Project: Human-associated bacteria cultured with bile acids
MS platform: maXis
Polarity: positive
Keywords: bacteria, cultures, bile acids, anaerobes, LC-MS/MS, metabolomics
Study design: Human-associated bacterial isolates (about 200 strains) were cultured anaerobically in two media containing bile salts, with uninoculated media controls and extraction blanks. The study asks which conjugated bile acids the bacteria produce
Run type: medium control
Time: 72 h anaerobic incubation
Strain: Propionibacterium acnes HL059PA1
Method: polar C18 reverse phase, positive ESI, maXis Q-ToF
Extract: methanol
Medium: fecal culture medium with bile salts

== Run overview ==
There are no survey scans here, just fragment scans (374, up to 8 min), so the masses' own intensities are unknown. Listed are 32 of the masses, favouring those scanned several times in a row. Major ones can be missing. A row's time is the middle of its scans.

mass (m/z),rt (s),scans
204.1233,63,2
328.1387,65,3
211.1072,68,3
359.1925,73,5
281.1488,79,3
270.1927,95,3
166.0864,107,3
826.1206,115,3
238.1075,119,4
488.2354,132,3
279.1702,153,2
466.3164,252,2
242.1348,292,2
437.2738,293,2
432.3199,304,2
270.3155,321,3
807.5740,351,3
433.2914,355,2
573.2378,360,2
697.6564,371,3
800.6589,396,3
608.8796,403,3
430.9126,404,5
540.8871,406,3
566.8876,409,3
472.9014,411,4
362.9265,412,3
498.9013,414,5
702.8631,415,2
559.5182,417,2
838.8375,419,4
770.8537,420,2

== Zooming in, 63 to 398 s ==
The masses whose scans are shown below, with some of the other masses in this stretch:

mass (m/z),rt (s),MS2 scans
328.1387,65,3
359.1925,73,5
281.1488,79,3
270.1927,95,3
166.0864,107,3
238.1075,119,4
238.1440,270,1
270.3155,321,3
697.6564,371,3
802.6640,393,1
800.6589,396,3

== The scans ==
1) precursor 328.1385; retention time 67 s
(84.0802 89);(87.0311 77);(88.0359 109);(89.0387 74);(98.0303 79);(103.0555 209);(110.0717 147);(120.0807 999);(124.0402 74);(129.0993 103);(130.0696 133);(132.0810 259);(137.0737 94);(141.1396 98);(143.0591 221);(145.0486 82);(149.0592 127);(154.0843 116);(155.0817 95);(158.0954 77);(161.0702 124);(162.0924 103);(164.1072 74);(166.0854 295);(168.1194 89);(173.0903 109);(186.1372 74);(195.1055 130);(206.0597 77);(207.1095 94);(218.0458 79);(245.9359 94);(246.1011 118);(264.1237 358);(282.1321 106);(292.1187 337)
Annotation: Ion formula C15H22NO7+; adduct and structure open. Estimated probability 0.92.
Fragment ions: m/z 84.0802 C5H10N+; m/z 89.0387 C7H5+; m/z 120.0807 C8H10N+; m/z 124.0402 C6H6NO2+; m/z 132.0810 C9H10N+; m/z 145.0486 C6H9O4+; m/z 149.0592 C9H9O2+; m/z 164.1072 C10H14NO+; m/z 166.0854 C9H12NO2+; m/z 264.1237 C14H18NO4+ (CH2O2 + H2O lost); m/z 282.1321 C14H20NO5+ (CH2O2 lost); m/z 292.1187 C15H18NO5+ (2 H2O lost)

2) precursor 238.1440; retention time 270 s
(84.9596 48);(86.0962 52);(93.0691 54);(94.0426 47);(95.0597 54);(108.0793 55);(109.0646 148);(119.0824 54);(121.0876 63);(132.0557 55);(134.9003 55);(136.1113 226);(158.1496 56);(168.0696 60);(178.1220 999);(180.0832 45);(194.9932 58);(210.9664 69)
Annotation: Ion formula C13H20NO3+; adduct and structure open. Estimated probability 0.98.
Fragment ions: m/z 86.0962 C5H12N+; m/z 93.0691 C7H9+; m/z 109.0646 C7H9O+; m/z 136.1113 C9H14N+; m/z 178.1220 C11H16NO+ (C2H4O2 lost)

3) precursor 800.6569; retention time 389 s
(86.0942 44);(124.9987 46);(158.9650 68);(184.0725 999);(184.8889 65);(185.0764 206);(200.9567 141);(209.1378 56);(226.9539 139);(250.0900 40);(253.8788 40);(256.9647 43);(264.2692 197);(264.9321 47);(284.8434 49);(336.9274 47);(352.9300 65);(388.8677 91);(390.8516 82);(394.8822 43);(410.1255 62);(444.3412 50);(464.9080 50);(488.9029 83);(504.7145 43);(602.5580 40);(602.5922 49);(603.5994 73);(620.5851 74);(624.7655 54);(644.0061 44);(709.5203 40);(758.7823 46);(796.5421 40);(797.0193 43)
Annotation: [M+H]+ of PC O-38:2, C46H90NO7P (rule-based lipid annotation). Sum composition; the individual chains are not resolved.
Fragment ions: m/z 184.0725 C5H15NO4P+; m/z 264.2692 C18H34N+

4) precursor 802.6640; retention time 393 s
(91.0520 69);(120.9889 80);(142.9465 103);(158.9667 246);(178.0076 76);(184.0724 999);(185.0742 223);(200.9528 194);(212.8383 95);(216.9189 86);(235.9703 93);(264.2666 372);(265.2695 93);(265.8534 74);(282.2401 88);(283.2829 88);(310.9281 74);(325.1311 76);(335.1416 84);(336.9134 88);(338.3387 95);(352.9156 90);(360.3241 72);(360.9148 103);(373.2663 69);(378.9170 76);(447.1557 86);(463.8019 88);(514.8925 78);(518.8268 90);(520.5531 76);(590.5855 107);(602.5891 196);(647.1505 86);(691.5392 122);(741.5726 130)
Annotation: Lipid: PC O-38:1 (C46H92NO7P, [M+H]+).
Fragment ions: m/z 184.0724 C5H15NO4P+; m/z 590.5855 C39H76NO2+; m/z 602.5891 C40H76NO2+

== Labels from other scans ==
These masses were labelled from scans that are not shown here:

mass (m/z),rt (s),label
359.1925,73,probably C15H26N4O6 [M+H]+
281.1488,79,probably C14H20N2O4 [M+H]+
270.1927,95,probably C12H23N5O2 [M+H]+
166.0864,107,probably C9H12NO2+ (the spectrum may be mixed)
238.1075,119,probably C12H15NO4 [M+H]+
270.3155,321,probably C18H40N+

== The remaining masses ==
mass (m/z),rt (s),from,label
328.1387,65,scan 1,C15H22NO7+
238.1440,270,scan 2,C13H20NO3+
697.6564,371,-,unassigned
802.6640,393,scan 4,"PC O-38:1, C46H92NO7P [M+H]+"
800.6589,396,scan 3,"PC O-38:2, C46H90NO7P [M+H]+"